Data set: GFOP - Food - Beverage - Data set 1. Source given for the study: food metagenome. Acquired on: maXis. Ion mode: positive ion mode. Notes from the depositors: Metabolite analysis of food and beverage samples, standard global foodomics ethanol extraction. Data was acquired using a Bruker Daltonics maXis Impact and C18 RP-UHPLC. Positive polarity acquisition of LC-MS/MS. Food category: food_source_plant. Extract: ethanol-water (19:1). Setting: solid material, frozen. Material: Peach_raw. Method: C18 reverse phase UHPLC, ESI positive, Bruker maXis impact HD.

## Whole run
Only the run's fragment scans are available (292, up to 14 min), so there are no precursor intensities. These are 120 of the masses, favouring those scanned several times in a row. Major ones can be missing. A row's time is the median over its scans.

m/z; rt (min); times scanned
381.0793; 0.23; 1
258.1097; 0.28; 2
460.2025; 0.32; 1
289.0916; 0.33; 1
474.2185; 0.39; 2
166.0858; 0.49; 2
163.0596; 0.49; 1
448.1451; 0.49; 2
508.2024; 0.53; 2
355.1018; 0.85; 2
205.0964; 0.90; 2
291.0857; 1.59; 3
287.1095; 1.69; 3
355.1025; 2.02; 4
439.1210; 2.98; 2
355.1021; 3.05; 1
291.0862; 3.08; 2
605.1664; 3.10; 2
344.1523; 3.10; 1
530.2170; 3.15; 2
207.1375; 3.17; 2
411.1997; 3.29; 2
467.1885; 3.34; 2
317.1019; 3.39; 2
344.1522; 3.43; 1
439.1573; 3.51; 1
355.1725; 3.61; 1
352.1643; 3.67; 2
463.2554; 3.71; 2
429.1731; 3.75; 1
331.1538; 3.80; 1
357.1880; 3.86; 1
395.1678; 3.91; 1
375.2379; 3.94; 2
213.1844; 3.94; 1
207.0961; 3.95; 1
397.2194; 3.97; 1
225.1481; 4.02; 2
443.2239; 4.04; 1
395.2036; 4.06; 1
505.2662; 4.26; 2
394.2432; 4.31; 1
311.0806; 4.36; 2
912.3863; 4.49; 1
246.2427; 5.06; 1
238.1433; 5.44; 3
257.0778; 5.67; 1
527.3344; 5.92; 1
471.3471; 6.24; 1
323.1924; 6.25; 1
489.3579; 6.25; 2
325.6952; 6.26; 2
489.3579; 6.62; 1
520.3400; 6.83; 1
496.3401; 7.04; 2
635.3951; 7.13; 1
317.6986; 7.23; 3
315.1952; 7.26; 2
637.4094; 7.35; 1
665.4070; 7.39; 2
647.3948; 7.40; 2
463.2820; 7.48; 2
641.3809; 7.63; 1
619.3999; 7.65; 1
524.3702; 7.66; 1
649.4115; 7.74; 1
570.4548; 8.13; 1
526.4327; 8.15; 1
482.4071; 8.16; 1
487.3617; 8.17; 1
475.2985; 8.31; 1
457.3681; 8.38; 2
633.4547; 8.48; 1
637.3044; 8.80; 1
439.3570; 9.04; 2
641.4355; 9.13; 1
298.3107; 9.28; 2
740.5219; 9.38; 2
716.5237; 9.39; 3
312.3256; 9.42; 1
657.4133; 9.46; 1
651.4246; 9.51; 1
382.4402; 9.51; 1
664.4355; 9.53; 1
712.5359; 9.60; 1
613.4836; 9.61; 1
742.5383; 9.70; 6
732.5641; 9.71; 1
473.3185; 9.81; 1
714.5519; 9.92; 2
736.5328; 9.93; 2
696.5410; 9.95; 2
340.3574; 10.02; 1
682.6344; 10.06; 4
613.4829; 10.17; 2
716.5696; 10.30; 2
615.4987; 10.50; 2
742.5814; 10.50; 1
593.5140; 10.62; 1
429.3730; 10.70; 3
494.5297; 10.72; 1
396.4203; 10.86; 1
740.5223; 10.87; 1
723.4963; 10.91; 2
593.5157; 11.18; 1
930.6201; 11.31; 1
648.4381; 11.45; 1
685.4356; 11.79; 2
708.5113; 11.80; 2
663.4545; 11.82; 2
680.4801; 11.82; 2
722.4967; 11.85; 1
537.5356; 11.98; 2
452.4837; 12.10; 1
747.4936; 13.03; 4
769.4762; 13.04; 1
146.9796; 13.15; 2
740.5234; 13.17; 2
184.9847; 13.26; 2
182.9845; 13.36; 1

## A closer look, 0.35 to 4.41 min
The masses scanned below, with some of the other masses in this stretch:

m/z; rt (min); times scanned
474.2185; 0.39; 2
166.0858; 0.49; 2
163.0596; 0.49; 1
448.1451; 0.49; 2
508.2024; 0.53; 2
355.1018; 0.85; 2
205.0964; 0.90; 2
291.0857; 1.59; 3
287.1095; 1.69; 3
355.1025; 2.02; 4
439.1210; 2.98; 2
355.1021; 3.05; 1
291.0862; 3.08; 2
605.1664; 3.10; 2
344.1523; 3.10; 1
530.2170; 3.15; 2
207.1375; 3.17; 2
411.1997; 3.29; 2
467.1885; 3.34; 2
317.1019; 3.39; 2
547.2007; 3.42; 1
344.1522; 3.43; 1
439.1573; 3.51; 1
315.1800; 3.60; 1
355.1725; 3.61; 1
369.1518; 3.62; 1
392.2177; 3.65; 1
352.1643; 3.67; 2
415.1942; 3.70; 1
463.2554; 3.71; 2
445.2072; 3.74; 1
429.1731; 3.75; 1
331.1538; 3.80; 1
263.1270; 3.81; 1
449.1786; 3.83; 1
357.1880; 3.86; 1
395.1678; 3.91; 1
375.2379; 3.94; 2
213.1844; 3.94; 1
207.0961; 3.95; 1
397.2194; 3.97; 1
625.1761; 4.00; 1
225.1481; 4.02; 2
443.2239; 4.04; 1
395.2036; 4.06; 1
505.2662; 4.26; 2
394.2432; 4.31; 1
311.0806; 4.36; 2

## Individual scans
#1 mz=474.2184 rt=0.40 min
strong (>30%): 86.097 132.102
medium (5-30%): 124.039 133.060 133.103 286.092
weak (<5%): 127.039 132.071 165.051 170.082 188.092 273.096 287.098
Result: Ion formula probably C18H36NO13+. Another ion of the same compound would help confirm this.

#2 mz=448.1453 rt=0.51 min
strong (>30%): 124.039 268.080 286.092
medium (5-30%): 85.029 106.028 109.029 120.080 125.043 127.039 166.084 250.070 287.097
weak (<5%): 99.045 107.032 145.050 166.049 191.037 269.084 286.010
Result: Assigned product ions: 286.092 C12H16NO7+, 268.080 C12H14NO6+, 124.039 C6H6NO2+. Ion C18H26NO12+, likely [M+H]+ of C18H25NO12; structure open.
Chance of each structure for C18H25NO12 [M+H]+: O=C(OCC1OC(OC2(CO)OC(CO)C(O)C2O)C(O)C(O)C1O)c1cccnc1 (in silico): 16%; O=C(OCC1OC(OC2OC(CO)C(O)C(O)C2O)C(O)C(O)C1O)c1cccnc1 (in silico): 5%; other: 79%

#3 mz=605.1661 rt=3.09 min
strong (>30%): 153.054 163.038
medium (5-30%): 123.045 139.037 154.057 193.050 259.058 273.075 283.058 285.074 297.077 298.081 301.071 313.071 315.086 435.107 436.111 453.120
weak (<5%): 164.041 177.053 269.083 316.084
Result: Assigned ions: 315.086 C17H15O6+, 301.071 C16H13O6+, 163.038 C9H7O3+, 153.054 C8H9O3+. Ion C32H29O12+, likely [M+H]+ of C32H28O12; structure open. Likely class: Flavonoids.

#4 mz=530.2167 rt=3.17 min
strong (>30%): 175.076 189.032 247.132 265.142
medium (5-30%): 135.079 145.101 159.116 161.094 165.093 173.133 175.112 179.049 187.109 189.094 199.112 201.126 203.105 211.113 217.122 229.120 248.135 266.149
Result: Ion C23H36N3O9S+, likely [M+H]+ of C23H35N3O9S; structure open. A better scan would help confirm this.

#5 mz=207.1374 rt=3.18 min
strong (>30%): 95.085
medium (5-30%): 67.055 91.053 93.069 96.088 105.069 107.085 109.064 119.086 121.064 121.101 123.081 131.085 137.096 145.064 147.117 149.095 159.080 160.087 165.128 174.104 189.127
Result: Fragments: 123.081 C8H11O+, 95.085 C7H11+. The ion is C13H19O2+.

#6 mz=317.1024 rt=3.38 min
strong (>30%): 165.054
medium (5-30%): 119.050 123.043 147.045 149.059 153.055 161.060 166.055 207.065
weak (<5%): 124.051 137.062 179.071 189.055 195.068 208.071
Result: Fragment formulas: 165.054 C9H9O3+, 123.043 C7H7O2+. Ion C17H17O6+, likely [M+H]+ of C17H16O6; structure open.

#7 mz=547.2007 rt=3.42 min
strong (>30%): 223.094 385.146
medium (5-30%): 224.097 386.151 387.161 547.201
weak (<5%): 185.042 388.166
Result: Assigned ions: 387.161 C16H28NaO9+, 223.094 C10H16NaO4+. Ion C22H36NaO14+, likely [M+Na]+ of C22H36O14; structure open.

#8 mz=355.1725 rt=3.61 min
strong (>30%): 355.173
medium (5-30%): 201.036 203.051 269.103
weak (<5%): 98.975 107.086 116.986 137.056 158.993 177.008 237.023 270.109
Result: Assigned ions: 203.051 C6H12NaO6+, 201.036 C6H10NaO6+, 107.086 C8H11+. Ion C16H28NaO7+, likely [M+Na]+ of C16H28O7; structure open.

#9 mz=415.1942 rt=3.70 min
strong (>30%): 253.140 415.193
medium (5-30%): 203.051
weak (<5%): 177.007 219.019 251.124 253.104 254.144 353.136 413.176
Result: Fragments: 253.140 C12H22NaO4+, 251.124 C12H20NaO4+, 203.051 C6H12NaO6+. Ion C18H32NaO9+, likely [M+Na]+ of C18H32O9; structure open.

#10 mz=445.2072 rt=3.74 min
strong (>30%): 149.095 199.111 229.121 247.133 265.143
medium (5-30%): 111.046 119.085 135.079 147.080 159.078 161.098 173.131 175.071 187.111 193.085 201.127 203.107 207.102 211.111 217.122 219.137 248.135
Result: Assigned product ions: 265.143 C15H21O4+, 247.133 C15H19O3+, 229.121 C15H17O2+, 199.111 C14H15O+. Ion C21H33O10+, likely [M+H]+ of C21H32O10; structure open.
Chance of each structure for C21H32O10 [M+H]+: dihydrophaseic acid 4-O-glucoside, CC(C=CC1(O)C2(C)COC1(C)CC(OC1OC(CO)C(O)C(O)C1O)C2)=CC(=O)O: 45%; CC1C2(OC3OC(CO)C(O)C(O)C3O)CC34CC(=O)OC3(CC(O)C4C)C1(C)CO2: 5%; other: 50%

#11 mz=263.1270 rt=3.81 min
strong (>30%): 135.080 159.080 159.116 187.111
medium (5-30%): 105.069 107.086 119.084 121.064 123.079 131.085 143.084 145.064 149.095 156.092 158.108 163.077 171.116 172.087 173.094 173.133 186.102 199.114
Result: Assigned ions: 187.111 C13H15O+, 159.080 C11H11O+, 135.080 C9H11O+. Ion C15H19O4+, likely [M+H]+ of C15H18O4; structure open.

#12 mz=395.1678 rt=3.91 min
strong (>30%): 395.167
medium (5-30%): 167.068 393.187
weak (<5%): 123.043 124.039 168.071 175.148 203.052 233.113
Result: Fragment formulas: 233.113 C12H18NaO3+, 203.052 C6H12NaO6+, 167.068 C7H12NaO3+, 123.043 C7H7O2+. Ion formula probably C18H28NaO8+.

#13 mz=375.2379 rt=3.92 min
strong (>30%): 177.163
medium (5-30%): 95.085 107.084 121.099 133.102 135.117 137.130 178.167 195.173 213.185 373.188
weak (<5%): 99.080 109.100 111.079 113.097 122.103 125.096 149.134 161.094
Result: Peaks explained: 213.185 C13H25O2+, 195.173 C13H23O+, 177.163 C13H21+, 135.117 C10H15+, 133.102 C10H13+, 95.085 C7H11+. [M+H]+, C19H34O7, CC1=C(CCC(C)OC2OC(CO)C(O)C(O)C2O)C(C)(C)CC(O)C1, Linarionoside B [level 2] Stereochemistry is not determined.

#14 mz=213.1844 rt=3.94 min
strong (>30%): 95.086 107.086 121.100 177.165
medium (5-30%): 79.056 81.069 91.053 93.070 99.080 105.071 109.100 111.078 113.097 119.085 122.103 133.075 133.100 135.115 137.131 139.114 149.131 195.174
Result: Ion formula probably C13H25O2+. Possibly formed in the source.

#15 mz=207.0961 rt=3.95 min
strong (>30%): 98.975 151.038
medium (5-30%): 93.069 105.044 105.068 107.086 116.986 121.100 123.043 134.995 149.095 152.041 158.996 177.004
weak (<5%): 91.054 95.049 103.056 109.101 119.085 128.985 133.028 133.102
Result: Low-mass fragments fit 121.100 C9H13+, 107.086 C8H11+, 105.044 C6H5N2+, 93.069 C7H9+.

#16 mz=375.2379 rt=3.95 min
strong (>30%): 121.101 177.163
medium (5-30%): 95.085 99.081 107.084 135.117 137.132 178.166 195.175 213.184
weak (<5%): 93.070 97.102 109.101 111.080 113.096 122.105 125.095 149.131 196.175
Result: [M+H]+ of C19H34O7; a weak lead is Tsangane L 3-glucoside, CC1=C(CCC(C)O)C(C)(C)CC(OC2OC(CO)C(O)C(O)C2O)C1 or something close to it.
Chance of each structure for C19H34O7 [M+H]+: Tsangane L 3-glucoside, CC1=C(CCC(C)O)C(C)(C)CC(OC2OC(CO)C(O)C(O)C2O)C1: 34%; CC1=C(CCC(C)OC2OC(CO)C(O)C(O)C2O)C(C)(C)CC(O)C1: 12%; other: 54%

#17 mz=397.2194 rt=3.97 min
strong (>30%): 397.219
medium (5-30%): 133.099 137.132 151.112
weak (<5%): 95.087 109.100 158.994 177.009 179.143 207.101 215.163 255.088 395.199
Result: Elutes with scan 13, and together they fit one molecule, C19H34O7, as [M+H]+ there and [M+Na]+ here. Without that clue: [M+Na]+ of C19H34O7; a weak lead is Tsangane L 3-glucoside, CC1=C(CCC(C)O)C(C)(C)CC(OC2OC(CO)C(O)C(O)C2O)C1 or something close to it. Another ion of the same compound would help confirm this.

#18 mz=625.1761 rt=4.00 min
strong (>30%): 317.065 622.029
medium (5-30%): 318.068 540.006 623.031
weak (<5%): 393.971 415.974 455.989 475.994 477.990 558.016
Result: The ion is C28H33O16+. Much of the strong signal is not assigned to this ion.

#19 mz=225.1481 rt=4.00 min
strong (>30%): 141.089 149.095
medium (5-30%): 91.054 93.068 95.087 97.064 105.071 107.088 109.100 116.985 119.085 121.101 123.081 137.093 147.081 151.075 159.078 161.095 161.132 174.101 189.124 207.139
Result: Fragment formulas: 161.095 C11H13O+, 149.095 C10H13O+. Ion C13H21O3+, likely [M+H]+ of C13H20O3; structure open.

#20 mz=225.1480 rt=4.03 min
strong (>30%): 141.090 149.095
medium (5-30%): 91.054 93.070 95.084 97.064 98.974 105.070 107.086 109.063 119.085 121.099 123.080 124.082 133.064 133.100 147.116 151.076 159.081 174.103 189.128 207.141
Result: Peaks explained: 149.095 C10H13O+, 141.090 C8H13O2+. Ion C13H21O3+, likely [M+H]+ of C13H20O3; structure open.

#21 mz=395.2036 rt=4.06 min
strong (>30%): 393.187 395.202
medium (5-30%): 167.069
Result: Ion formula probably C19H32NaO7+. Another ion of the same compound would help confirm this.

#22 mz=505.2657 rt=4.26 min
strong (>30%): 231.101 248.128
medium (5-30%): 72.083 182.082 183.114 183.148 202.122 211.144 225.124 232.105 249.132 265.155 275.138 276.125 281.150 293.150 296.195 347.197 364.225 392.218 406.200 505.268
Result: Peaks explained: 293.150 C15H21N2O4+, 248.128 C14H18NO3+, 231.101 C14H15O3+, 202.122 C13H16NO+. Ion C25H37N4O7+, likely [M+H]+ of C25H36N4O7; structure open.
Chance of each structure for C25H36N4O7 [M+H]+: CC(=O)NC(C)C(=O)NC1C(=O)NC(C(C)C)C(=O)NC(C(=O)O)Cc2ccc(cc2)OC1C(C)C (in silico): 15%; other: 85%

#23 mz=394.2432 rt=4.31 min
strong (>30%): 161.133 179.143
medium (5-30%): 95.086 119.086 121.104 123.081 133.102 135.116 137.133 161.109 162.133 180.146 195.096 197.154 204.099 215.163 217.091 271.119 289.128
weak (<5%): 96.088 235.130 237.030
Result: Low-mass fragments fit 135.116 C10H15+, 123.081 C8H11O+, 119.086 C9H11+, 95.086 C7H11+.

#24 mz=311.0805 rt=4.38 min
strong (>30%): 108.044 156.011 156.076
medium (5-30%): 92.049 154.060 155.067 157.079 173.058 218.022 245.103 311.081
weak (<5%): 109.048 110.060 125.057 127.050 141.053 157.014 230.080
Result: Assigned ions: 245.103 C12H13N4O2+, 156.076 C6H10N3O2+, 156.011 C6H6NO2S+, 154.060 C6H8N3O2+, 108.044 C6H6NO+, 92.049 C6H6N+. [M+H]+ of C12H14N4O4S, probably Sulfadimethoxine, COc1cc(NS(=O)(=O)c2ccc(N)cc2)nc(OC)n1. Likely class: Benzene and substituted derivatives.
Chance of each structure for C12H14N4O4S [M+H]+: Sulfadimethoxine, COc1cc(NS(=O)(=O)c2ccc(N)cc2)nc(OC)n1: 79%; sulphamoprine, COc1cc(OC)nc(NS(=O)(=O)c2ccc(N)cc2)n1: 9%; Sulfadoxine, COc1ncnc(NS(=O)(=O)c2ccc(N)cc2)c1OC: 5%; other: 7%

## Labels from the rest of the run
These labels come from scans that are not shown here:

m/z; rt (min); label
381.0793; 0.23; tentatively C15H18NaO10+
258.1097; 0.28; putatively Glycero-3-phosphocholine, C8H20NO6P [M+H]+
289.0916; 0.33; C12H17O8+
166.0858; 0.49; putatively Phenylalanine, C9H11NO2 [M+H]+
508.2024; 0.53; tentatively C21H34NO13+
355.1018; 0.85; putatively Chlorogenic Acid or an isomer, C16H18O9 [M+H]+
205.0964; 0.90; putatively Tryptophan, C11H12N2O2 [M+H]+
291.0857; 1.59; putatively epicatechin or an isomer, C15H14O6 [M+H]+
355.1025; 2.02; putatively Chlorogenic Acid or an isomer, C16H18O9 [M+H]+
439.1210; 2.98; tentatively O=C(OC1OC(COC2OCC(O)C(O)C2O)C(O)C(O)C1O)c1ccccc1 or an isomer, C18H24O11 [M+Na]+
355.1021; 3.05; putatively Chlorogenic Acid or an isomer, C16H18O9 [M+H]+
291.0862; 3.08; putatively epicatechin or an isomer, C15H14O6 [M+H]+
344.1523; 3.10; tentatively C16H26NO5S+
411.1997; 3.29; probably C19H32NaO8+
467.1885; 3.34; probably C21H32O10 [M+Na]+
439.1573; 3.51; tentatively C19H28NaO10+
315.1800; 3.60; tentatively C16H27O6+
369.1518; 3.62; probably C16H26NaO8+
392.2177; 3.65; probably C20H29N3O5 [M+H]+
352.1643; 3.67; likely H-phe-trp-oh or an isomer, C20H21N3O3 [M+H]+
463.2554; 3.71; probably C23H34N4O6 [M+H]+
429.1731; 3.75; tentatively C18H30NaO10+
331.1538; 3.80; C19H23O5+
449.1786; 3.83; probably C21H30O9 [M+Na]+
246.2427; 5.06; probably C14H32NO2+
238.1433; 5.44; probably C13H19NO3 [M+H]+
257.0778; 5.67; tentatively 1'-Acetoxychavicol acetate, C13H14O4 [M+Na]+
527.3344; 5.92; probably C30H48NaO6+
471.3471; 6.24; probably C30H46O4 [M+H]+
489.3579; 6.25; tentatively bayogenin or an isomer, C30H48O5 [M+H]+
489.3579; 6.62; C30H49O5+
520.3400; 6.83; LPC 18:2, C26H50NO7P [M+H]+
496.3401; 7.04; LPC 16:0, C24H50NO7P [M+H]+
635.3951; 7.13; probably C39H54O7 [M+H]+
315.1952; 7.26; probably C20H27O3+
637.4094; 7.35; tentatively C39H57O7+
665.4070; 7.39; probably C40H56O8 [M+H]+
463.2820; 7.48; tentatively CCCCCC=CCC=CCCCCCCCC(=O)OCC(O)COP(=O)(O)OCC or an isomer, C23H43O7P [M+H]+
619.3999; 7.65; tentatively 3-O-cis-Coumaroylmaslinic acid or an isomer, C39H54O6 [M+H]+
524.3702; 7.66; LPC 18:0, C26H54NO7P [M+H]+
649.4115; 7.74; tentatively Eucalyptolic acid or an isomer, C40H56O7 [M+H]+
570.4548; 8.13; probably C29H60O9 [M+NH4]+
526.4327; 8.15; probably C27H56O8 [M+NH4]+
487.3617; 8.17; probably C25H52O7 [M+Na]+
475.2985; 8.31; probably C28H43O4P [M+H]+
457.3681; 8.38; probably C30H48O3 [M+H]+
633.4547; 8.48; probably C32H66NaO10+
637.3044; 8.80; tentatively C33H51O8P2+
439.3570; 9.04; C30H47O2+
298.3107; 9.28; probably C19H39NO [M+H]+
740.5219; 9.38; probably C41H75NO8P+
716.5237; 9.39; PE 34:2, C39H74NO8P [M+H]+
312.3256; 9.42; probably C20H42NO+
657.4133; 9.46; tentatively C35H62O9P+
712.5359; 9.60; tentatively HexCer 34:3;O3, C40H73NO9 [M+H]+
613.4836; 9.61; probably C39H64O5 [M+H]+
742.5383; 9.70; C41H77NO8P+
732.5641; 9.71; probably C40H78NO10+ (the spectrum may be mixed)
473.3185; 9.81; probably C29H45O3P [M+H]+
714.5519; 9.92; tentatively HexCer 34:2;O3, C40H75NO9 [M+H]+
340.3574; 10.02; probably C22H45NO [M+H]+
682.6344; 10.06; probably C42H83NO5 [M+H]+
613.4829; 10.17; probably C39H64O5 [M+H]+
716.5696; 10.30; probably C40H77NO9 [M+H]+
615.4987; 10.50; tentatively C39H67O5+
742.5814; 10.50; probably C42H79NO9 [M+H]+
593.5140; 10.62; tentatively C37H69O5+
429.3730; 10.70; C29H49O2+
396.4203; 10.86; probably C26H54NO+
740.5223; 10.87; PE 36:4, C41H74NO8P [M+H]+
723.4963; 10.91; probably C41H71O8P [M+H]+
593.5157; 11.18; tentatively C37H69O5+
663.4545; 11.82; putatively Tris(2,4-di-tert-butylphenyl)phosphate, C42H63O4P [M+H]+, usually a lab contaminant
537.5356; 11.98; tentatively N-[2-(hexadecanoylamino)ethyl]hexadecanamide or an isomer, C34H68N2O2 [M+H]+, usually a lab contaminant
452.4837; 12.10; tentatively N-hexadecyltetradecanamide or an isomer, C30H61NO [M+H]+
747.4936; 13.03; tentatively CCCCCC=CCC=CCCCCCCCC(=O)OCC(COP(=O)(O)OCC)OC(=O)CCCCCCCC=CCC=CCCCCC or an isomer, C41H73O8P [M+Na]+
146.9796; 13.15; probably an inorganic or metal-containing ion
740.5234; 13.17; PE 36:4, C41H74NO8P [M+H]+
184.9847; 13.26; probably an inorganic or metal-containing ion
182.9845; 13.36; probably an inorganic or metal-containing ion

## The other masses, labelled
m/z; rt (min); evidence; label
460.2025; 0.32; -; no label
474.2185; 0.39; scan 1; tentatively C18H36NO13+
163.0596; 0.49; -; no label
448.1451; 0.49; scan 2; probably C18H25NO12 [M+H]+
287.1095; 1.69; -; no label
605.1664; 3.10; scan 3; probably C32H28O12 [M+H]+
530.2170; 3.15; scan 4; probably C23H35N3O9S [M+H]+
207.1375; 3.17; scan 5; C13H19O2+
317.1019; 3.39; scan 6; probably C17H16O6 [M+H]+
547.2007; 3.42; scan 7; probably C22H36O14 [M+Na]+
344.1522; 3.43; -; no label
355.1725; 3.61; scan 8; probably C16H28O7 [M+Na]+
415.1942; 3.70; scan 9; probably C18H32O9 [M+Na]+
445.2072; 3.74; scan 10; probably C21H32O10 [M+H]+
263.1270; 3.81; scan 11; probably C15H18O4 [M+H]+
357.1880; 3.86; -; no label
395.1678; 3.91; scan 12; tentatively C18H28NaO8+
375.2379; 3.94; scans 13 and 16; putatively Linarionoside B or an isomer, C19H34O7 [M+H]+
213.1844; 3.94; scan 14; tentatively C13H25O2+
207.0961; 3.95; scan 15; no label
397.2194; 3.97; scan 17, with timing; tentatively Tsangane L 3-glucoside or an isomer, C19H34O7 [M+Na]+, though it may just be [M+Na]+ of the molecule that gives 375.2379 (putatively Linarionoside B or an isomer)
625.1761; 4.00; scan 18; probably C28H33O16+ (the spectrum may be mixed)
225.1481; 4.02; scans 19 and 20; probably C13H20O3 [M+H]+
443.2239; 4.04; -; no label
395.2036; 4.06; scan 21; tentatively C19H32NaO7+
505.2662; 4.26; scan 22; probably C25H36N4O7 [M+H]+
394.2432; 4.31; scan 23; no label
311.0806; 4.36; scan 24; likely Sulfadimethoxine, C12H14N4O4S [M+H]+, often an added standard
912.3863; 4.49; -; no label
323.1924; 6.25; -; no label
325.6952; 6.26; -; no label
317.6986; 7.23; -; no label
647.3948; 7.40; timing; probably [M+H-H2O]+ of the molecule that gives 665.4070 (C40H56O8)
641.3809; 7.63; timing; probably [M+Na]+ of the molecule that gives 619.3999 (tentatively 3-O-cis-Coumaroylmaslinic acid or an isomer)
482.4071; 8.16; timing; probably [M+NH4]+ of the molecule that gives 487.3617 (C25H52O7)
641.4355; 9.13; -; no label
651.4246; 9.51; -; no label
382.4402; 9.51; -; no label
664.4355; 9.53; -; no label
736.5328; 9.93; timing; probably [M+Na]+ of the molecule that gives 714.5519 (tentatively HexCer 34:2;O3)
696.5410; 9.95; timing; probably [M+H-H2O]+ of the molecule that gives 714.5519 (tentatively HexCer 34:2;O3)
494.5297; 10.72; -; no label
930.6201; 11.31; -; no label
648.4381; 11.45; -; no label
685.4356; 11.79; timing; probably [M+Na]+ of the molecule that gives 663.4545 (putatively Tris(2,4-di-tert-butylphenyl)phosphate), usually a lab contaminant
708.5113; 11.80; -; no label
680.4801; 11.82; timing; probably [M+NH4]+ of the molecule that gives 663.4545 (putatively Tris(2,4-di-tert-butylphenyl)phosphate), usually a lab contaminant
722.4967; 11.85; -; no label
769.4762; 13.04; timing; probably [M+2Na-H]+ of the molecule that gives 747.4936 (C41H73O8P)

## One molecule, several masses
- At 7.39 min, 2 masses probably come from one molecule, C40H56O8: 665.4070 [M+H]+ and 647.3948 [M+H-H2O]+.
- At 7.65 min, 2 masses probably come from one molecule, tentatively 3-O-cis-Coumaroylmaslinic acid or an isomer (C39H54O6): 619.3999 [M+H]+ and 641.3809 [M+Na]+.
- At 8.17 min, 2 masses probably come from one molecule, C25H52O7: 487.3617 [M+Na]+ and 482.4071 [M+NH4]+.
- At 9.92 min, 3 masses probably come from one molecule, tentatively HexCer 34:2;O3 (C40H75NO9): 714.5519 [M+H]+, 736.5328 [M+Na]+ and 696.5410 [M+H-H2O]+.
- At 11.82 min, 3 masses probably come from one molecule, putatively Tris(2,4-di-tert-butylphenyl)phosphate (C42H63O4P), usually a lab contaminant: 663.4545 [M+H]+, 685.4356 [M+Na]+ and 680.4801 [M+NH4]+.
- At 13.03 min, 2 masses probably come from one molecule, tentatively CCCCCC=CCC=CCCCCCCCC(=O)OCC(COP(=O)(O)OCC)OC(=O)CCCCCCCC=CCC=CCCCCC or an isomer (C41H73O8P): 747.4936 [M+Na]+ and 769.4762 [M+2Na-H]+.